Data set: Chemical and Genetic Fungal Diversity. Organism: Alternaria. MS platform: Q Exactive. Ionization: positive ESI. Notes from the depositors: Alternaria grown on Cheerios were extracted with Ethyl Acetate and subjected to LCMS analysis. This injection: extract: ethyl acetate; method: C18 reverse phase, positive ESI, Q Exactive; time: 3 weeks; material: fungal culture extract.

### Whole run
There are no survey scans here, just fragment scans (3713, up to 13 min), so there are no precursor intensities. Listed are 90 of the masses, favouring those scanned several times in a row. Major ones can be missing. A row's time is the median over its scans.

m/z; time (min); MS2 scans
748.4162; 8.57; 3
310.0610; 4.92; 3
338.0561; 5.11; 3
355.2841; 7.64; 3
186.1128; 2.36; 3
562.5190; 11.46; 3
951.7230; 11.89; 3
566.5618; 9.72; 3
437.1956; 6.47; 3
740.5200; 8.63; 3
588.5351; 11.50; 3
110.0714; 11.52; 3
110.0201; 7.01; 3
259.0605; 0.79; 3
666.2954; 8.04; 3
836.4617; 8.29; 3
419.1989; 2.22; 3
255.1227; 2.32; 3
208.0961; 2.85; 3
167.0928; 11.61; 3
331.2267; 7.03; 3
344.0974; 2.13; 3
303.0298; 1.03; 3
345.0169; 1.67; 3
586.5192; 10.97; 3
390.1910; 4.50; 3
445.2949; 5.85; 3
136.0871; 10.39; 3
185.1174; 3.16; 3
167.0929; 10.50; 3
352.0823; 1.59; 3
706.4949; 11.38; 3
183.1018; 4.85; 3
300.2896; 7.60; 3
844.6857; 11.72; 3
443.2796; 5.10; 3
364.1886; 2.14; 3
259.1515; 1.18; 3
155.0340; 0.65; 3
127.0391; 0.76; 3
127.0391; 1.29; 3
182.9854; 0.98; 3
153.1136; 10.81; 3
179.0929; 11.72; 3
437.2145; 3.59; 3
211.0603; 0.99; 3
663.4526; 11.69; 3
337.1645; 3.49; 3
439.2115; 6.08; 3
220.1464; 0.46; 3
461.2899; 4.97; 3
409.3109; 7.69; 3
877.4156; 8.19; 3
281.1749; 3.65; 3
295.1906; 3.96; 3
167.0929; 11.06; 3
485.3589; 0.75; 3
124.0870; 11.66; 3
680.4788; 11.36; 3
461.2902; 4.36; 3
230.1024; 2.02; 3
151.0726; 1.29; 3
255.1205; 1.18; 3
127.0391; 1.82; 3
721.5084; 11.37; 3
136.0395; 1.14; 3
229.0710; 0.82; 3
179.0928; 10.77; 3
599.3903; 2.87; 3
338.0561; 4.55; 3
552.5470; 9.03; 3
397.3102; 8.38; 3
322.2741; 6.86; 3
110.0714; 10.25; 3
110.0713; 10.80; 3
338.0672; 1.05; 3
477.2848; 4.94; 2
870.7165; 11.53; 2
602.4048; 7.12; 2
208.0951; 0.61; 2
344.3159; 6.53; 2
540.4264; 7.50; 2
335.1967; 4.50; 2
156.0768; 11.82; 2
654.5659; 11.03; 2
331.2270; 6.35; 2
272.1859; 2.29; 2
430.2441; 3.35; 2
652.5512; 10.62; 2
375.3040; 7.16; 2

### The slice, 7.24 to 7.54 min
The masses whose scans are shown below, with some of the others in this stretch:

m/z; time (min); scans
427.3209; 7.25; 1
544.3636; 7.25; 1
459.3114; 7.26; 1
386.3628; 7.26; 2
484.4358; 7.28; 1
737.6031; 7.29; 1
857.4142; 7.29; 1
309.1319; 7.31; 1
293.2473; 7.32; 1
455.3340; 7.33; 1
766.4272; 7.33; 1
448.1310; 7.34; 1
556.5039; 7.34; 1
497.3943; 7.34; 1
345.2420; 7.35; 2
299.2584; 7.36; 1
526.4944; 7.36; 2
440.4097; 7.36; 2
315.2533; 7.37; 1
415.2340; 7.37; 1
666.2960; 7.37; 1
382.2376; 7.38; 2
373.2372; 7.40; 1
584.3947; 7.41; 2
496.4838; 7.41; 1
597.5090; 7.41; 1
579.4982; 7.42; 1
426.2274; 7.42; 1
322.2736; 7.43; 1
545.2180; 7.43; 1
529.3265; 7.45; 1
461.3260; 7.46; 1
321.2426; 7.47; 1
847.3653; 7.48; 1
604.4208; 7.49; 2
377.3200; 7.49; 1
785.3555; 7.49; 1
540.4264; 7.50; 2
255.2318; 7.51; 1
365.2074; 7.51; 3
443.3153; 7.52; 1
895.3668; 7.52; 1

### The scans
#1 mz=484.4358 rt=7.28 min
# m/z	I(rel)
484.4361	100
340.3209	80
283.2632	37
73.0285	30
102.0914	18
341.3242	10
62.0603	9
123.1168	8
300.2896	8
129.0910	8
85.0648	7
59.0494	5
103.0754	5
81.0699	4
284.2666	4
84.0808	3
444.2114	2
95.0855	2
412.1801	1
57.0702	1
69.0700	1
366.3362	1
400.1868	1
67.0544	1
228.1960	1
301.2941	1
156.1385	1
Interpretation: Best ion formula, uncertain: C29H58NO4+. Confidence 0.88.
Assigned peaks:
484.4361 C29H58NO4+ precursor
340.3209 C21H42NO2+
300.2896 C18H38NO2+
283.2632 C18H35O2+
129.0910 C7H13O2+
123.1168 C9H15+
103.0754 C5H11O2+
102.0914 C5H12NO+
85.0648 C5H9O+
84.0808 C5H10N+
81.0699 C6H9+
73.0285 C3H5O2+
62.0603 C2H8NO+
59.0494 C3H7O+

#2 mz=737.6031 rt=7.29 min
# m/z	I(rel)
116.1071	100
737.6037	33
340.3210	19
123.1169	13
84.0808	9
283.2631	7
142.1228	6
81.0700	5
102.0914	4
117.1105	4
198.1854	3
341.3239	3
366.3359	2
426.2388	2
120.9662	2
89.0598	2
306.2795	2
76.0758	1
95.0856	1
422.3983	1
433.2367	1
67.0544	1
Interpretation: Ranked ion formulas (unconfirmed): C43H81N2O7+ 0.64. Assuming C43H81N2O7+: assigned ions: 340.3210 C21H42NO2+, 283.2631 C18H35O2+, 142.1228 C8H16NO+, 123.1169 C9H15+, 116.1071 C6H14NO+, 102.0914 C5H12NO+, 84.0808 C5H10N+, 81.0700 C6H9+.

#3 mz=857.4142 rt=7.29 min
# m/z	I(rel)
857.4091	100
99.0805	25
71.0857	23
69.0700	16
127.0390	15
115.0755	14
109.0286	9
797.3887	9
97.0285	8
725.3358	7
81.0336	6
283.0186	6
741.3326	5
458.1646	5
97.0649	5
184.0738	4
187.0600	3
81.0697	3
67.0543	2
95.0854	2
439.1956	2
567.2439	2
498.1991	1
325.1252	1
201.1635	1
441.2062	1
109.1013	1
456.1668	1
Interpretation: Small ions: 127.0390 C6H7O3+, 115.0755 C6H11O2+, 109.0286 C6H5O2+, 99.0805 C6H11O+, 97.0649 C6H9O+, 97.0285 C5H5O2+, 95.0854 C7H11+, 81.0697 C6H9+, 81.0336 C5H5O+, 71.0857 C5H11+, 69.0700 C5H9+, 67.0543 C5H7+.

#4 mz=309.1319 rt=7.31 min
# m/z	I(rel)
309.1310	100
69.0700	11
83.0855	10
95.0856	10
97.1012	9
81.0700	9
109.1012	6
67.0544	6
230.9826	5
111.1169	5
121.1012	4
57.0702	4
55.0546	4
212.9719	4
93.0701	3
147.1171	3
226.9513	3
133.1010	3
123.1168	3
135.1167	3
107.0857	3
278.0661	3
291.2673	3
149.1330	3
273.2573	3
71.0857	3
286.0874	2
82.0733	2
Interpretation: Ion C14H22NaO6+, likely [M+Na]+ of C14H22O6; structure open. Confidence 0.71.
Assigned peaks:
309.1310 C14H22NaO6+ precursor
149.1330 C11H17+
147.1171 C11H15+
135.1167 C10H15+
133.1010 C10H13+
123.1168 C9H15+
111.1169 C8H15+
109.1012 C8H13+
107.0857 C8H11+
97.1012 C7H13+
95.0856 C7H11+
93.0701 C7H9+
83.0855 C6H11+
81.0700 C6H9+
71.0857 C5H11+
69.0700 C5H9+
67.0544 C5H7+
57.0702 C4H9+
55.0546 C4H7+

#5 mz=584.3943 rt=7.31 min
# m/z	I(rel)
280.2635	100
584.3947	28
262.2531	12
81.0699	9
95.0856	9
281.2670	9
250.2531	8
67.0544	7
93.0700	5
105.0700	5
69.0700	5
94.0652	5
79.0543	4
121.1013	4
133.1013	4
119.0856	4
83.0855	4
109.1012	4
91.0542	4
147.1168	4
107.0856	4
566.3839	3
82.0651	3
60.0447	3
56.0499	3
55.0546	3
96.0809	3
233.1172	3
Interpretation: Ion formula C35H54NO6+; adduct and structure open. Confidence 0.98.
Assigned peaks:
584.3947 C35H54NO6+ precursor
280.2635 C18H34NO+
262.2531 C18H32N+
250.2531 C17H32N+
133.1013 C10H13+
105.0700 C8H9+
95.0856 C7H11+
94.0652 C6H8N+
93.0700 C7H9+
81.0699 C6H9+
79.0543 C6H7+
69.0700 C5H9+
67.0544 C5H7+

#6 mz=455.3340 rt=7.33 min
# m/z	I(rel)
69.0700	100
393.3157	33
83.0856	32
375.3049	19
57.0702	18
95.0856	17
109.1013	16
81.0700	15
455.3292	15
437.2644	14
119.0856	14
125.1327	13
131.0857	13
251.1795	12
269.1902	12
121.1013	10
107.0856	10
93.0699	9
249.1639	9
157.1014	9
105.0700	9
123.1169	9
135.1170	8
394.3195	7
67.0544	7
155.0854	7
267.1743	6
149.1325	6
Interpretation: Best ion formula, uncertain: C24H48NaO6+. The call may need more than this one scan. Confidence 0.67.
Assigned peaks:
455.3292 C24H48NaO6+ precursor
157.1014 C12H13+
155.0854 C12H11+
149.1325 C11H17+
135.1170 C10H15+
131.0857 C10H11+
125.1327 C9H17+
123.1169 C9H15+
119.0856 C9H11+
109.1013 C8H13+
107.0856 C8H11+
105.0700 C8H9+
95.0856 C7H11+
93.0699 C7H9+
83.0856 C6H11+
81.0700 C6H9+
69.0700 C5H9+
67.0544 C5H7+
57.0702 C4H9+

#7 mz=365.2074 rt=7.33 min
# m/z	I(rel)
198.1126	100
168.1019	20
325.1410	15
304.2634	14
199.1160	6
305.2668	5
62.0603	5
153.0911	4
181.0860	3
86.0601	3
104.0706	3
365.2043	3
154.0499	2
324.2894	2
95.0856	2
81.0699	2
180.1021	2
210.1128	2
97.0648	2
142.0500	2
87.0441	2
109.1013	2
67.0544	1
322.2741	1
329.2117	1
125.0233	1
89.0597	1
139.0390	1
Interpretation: Ranked ion formulas (unconfirmed): C19H29N2O5+ 0.18.

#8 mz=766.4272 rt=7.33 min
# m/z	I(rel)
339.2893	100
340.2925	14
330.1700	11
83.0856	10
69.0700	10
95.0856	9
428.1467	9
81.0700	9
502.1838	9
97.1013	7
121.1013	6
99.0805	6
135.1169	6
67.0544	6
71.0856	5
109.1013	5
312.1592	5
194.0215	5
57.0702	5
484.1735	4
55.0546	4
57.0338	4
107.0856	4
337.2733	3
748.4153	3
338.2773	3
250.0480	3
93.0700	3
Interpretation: Small ions: 135.1169 C10H15+, 109.1013 C8H13+, 99.0805 C6H11O+, 97.1013 C7H13+, 95.0856 C7H11+, 83.0856 C6H11+, 81.0700 C6H9+, 71.0856 C5H11+, 69.0700 C5H9+, 67.0544 C5H7+.

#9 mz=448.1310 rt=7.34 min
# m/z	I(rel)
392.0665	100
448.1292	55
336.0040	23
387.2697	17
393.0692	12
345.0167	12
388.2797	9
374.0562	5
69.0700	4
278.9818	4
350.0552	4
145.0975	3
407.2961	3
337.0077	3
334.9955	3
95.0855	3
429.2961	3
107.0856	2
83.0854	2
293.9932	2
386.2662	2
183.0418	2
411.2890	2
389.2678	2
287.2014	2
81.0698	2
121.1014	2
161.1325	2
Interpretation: Reads as metal adduct ion. Confidence 0.50.

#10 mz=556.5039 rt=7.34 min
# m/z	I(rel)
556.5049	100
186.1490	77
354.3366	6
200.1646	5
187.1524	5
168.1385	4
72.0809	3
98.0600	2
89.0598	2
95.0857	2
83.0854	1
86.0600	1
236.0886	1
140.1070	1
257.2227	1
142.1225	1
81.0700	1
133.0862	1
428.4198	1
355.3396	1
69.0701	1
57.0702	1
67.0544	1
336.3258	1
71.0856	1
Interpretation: Ranked ion formulas (unconfirmed): C32H66N3O4+ 0.09.

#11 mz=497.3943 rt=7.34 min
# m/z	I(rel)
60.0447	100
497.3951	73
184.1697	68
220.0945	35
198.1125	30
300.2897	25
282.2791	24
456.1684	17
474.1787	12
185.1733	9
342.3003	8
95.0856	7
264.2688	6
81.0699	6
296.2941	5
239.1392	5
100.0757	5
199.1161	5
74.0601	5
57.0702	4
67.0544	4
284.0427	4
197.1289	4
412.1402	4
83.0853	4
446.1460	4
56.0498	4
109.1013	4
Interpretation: Small ions: 95.0856 C7H11+, 81.0699 C6H9+, 60.0447 C2H6NO+.

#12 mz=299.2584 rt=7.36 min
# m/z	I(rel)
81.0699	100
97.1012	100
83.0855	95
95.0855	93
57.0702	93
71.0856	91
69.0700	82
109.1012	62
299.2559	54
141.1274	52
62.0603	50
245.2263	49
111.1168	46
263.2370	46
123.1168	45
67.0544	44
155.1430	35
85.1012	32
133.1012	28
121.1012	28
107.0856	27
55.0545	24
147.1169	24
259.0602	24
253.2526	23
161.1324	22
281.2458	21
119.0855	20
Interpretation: Mass differences fit 2 H2O to 263.2370, CH2O2 to 253.2526, 3 H2O to 245.2263. Small ions: 155.1430 C10H19O+, 141.1274 C9H17O+, 123.1168 C9H15+, 111.1168 C8H15+, 109.1012 C8H13+, 97.1012 C7H13+, 95.0855 C7H11+, 85.1012 C6H13+, 83.0855 C6H11+, 81.0699 C6H9+, 71.0856 C5H11+, 69.0700 C5H9+, 67.0544 C5H7+, 62.0603 C2H8NO+, 57.0702 C4H9+, 55.0545 C4H7+.

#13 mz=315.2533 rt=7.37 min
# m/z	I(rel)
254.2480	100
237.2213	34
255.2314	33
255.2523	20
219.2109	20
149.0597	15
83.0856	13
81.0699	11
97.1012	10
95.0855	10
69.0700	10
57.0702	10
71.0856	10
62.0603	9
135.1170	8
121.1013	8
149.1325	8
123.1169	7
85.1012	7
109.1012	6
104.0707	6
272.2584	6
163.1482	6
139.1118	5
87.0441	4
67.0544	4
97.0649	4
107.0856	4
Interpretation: Ion C18H35O4+, likely [M+H]+ of C18H34O4; structure open.

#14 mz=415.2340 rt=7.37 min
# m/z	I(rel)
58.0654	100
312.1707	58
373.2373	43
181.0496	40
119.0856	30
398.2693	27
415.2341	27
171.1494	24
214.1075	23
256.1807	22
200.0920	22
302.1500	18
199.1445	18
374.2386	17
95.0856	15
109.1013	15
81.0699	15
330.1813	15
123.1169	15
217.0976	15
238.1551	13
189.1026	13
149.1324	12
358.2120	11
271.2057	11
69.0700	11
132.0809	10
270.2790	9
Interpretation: [M+H]+ of C22H30N4O4; probably Tentoxin, CC(C)CC1NC(=O)C(C)N(C)C(=O)CNC(=O)C(=Cc2ccccc2)N(C)C1=O or a near isomer. Confidence 0.86.
Chance of each structure for C22H30N4O4 [M+H]+:
Tentoxin, CC(C)CC1NC(=O)C(C)N(C)C(=O)CNC(=O)C(=Cc2ccccc2)N(C)C1=O: 0.49
CCCCC1NC(=O)C(C)N(C)C(=O)CNC(=O)C(=Cc2ccccc2)N(C)C1=O: 0.05
CC(C)CC1NC(=O)C(=Cc2ccccc2)N(C)C(=O)CNC(=O)C(C)N(C)C1=O: 0.04
CC(C)CC1NC(=O)CNC(=O)C(=Cc2ccccc2)N(C)C(=O)C(C)N(C)C1=O: 0.03
CCC(C)C1NC(=O)C(C)N(C)C(=O)CNC(=O)C(=Cc2ccccc2)N(C)C1=O (in silico): 0.03
something else: 0.36
Assigned peaks:
415.2341 C22H31N4O4+ precursor
373.2373 C21H31N3O3+•
358.2120 C20H28N3O3+ (loss of C2H3NO)
330.1813 C18H24N3O3+ (loss of C4H7NO)
312.1707 C18H22N3O2+
302.1500 C16H20N3O3+
271.2057 C19H27O+
256.1807 C16H22N3+
238.1551 C12H20N3O2+
217.0976 C12H13N2O2+
214.1075 C10H16NO4+
200.0920 C9H14NO4+
199.1445 C10H19N2O2+
189.1026 C11H13N2O+
181.0496 C9H9O4+
171.1494 C9H19N2O+
149.1324 C11H17+
132.0809 C9H10N+
123.1169 C9H15+
119.0856 C9H11+
109.1013 C8H13+
95.0856 C7H11+
81.0699 C6H9+
69.0700 C5H9+
58.0654 C3H8N+

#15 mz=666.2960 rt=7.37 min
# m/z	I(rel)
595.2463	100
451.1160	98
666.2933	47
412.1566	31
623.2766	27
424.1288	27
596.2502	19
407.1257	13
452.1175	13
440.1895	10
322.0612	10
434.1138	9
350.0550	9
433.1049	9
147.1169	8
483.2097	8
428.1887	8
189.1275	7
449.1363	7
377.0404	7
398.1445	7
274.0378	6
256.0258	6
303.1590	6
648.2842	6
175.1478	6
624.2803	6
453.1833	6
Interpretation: Small ions: 147.1169 C11H15+.

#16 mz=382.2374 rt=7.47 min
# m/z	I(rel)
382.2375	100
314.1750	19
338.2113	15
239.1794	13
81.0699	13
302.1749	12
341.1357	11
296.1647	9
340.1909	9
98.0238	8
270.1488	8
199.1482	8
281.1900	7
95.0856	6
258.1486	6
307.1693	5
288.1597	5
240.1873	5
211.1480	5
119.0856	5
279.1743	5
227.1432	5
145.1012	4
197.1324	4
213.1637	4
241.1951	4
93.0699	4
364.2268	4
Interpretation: Ion formula C24H32NO3+; adduct and structure open. Confidence 1.00.
Assigned peaks:
382.2375 C24H32NO3+ precursor
364.2268 C24H30NO2+ (loss of H2O)
340.1909 C21H26NO3+ (loss of C3H6)
338.2113 C22H28NO2+ (loss of C2H4O)
314.1750 C19H24NO3+ (loss of C5H8)
307.1693 C21H23O2+ (loss of C3H9NO)
302.1749 C18H24NO3+ (loss of C6H8)
296.1647 C19H22NO2+ (loss of C5H10O)
288.1597 C17H22NO3+ (loss of C7H10)
281.1900 C20H25O+
279.1743 C20H23O+
270.1488 C17H20NO2+
258.1486 C16H20NO2+
241.1951 C18H25+
240.1873 C18H24+•
239.1794 C18H23+
227.1432 C16H19O+
213.1637 C16H21+
211.1480 C16H19+
199.1482 C15H19+
197.1324 C15H17+
145.1012 C11H13+
119.0856 C9H11+
98.0238 C4H4NO2+
95.0856 C7H11+
93.0699 C7H9+
81.0699 C6H9+

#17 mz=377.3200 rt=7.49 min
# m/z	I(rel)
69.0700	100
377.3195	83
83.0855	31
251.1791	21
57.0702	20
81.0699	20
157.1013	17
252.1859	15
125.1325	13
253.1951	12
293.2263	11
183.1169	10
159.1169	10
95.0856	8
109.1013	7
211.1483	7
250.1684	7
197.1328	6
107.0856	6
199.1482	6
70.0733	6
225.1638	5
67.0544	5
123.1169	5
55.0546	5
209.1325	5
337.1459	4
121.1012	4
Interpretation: Ion formula C28H41+; adduct and structure open. Confidence 1.00. Likely class: Steroids and steroid derivatives.
Assigned peaks:
377.3195 C28H41+ precursor
293.2263 C22H29+ (loss of C6H12)
253.1951 C19H25+
251.1791 C19H23+
225.1638 C17H21+
211.1483 C16H19+
209.1325 C16H17+
199.1482 C15H19+
197.1328 C15H17+
183.1169 C14H15+
159.1169 C12H15+
157.1013 C12H13+
125.1325 C9H17+
123.1169 C9H15+
109.1013 C8H13+
107.0856 C8H11+
95.0856 C7H11+
83.0855 C6H11+
81.0699 C6H9+
69.0700 C5H9+
67.0544 C5H7+
57.0702 C4H9+
55.0546 C4H7+

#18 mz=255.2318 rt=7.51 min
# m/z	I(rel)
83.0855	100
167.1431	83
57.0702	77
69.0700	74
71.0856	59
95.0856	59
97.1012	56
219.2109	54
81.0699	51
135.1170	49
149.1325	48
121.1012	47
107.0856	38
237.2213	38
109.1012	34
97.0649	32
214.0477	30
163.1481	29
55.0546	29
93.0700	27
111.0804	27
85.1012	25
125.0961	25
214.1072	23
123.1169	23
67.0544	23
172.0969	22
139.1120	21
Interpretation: Ion formula C16H31O2+; adduct and structure open. Confidence 1.00. Likely class: Fatty Acyls.
Assigned peaks:
237.2213 C16H29O+ (loss of H2O)
219.2109 C16H27+ (loss of 2 H2O)
167.1431 C11H19O+ (loss of C5H12O)
139.1120 C9H15O+
135.1170 C10H15+
125.0961 C8H13O+
123.1169 C9H15+
111.0804 C7H11O+
109.1012 C8H13+
107.0856 C8H11+
97.1012 C7H13+
97.0649 C6H9O+
95.0856 C7H11+
93.0700 C7H9+
85.1012 C6H13+
83.0855 C6H11+
81.0699 C6H9+
71.0856 C5H11+
69.0700 C5H9+
67.0544 C5H7+
57.0702 C4H9+
55.0546 C4H7+

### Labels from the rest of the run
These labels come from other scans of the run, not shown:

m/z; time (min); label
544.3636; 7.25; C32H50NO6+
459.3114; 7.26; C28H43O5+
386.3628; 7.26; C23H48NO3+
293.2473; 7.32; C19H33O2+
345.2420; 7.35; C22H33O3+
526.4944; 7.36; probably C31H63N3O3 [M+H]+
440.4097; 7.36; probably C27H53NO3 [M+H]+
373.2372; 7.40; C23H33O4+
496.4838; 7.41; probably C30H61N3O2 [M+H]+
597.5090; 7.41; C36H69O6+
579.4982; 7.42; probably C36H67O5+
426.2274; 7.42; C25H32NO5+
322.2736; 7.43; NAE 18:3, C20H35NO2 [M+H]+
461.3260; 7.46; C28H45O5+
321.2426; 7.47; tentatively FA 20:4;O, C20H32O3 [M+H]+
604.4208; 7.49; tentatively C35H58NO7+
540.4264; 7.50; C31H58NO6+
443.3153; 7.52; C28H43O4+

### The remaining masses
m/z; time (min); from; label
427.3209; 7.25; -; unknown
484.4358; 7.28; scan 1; tentatively C29H58NO4+
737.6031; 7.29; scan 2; unknown
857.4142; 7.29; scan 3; unknown
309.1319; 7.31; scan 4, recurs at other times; probably C14H22O6 [M+Na]+ (perhaps background, or a peak's tail)
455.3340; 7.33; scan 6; tentatively C24H48NaO6+
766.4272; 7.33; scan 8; unknown
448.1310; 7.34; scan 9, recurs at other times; probably a metal adduct ion (perhaps background, or a peak's tail)
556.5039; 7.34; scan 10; unknown
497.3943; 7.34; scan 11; unknown
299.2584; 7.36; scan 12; unknown
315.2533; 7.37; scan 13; probably C18H34O4 [M+H]+
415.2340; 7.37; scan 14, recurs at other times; likely Tentoxin or an isomer, C22H30N4O4 [M+H]+ (perhaps background, or a peak's tail)
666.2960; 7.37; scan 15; unknown
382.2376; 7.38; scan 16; C24H32NO3+
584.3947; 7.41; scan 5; C35H54NO6+
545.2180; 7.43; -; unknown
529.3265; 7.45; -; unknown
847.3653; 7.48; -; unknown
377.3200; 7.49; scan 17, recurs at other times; C28H41+ (perhaps background, or a peak's tail)
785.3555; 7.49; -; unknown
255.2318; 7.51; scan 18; C16H31O2+
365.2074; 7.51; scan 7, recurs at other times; unknown (perhaps background, or a peak's tail)
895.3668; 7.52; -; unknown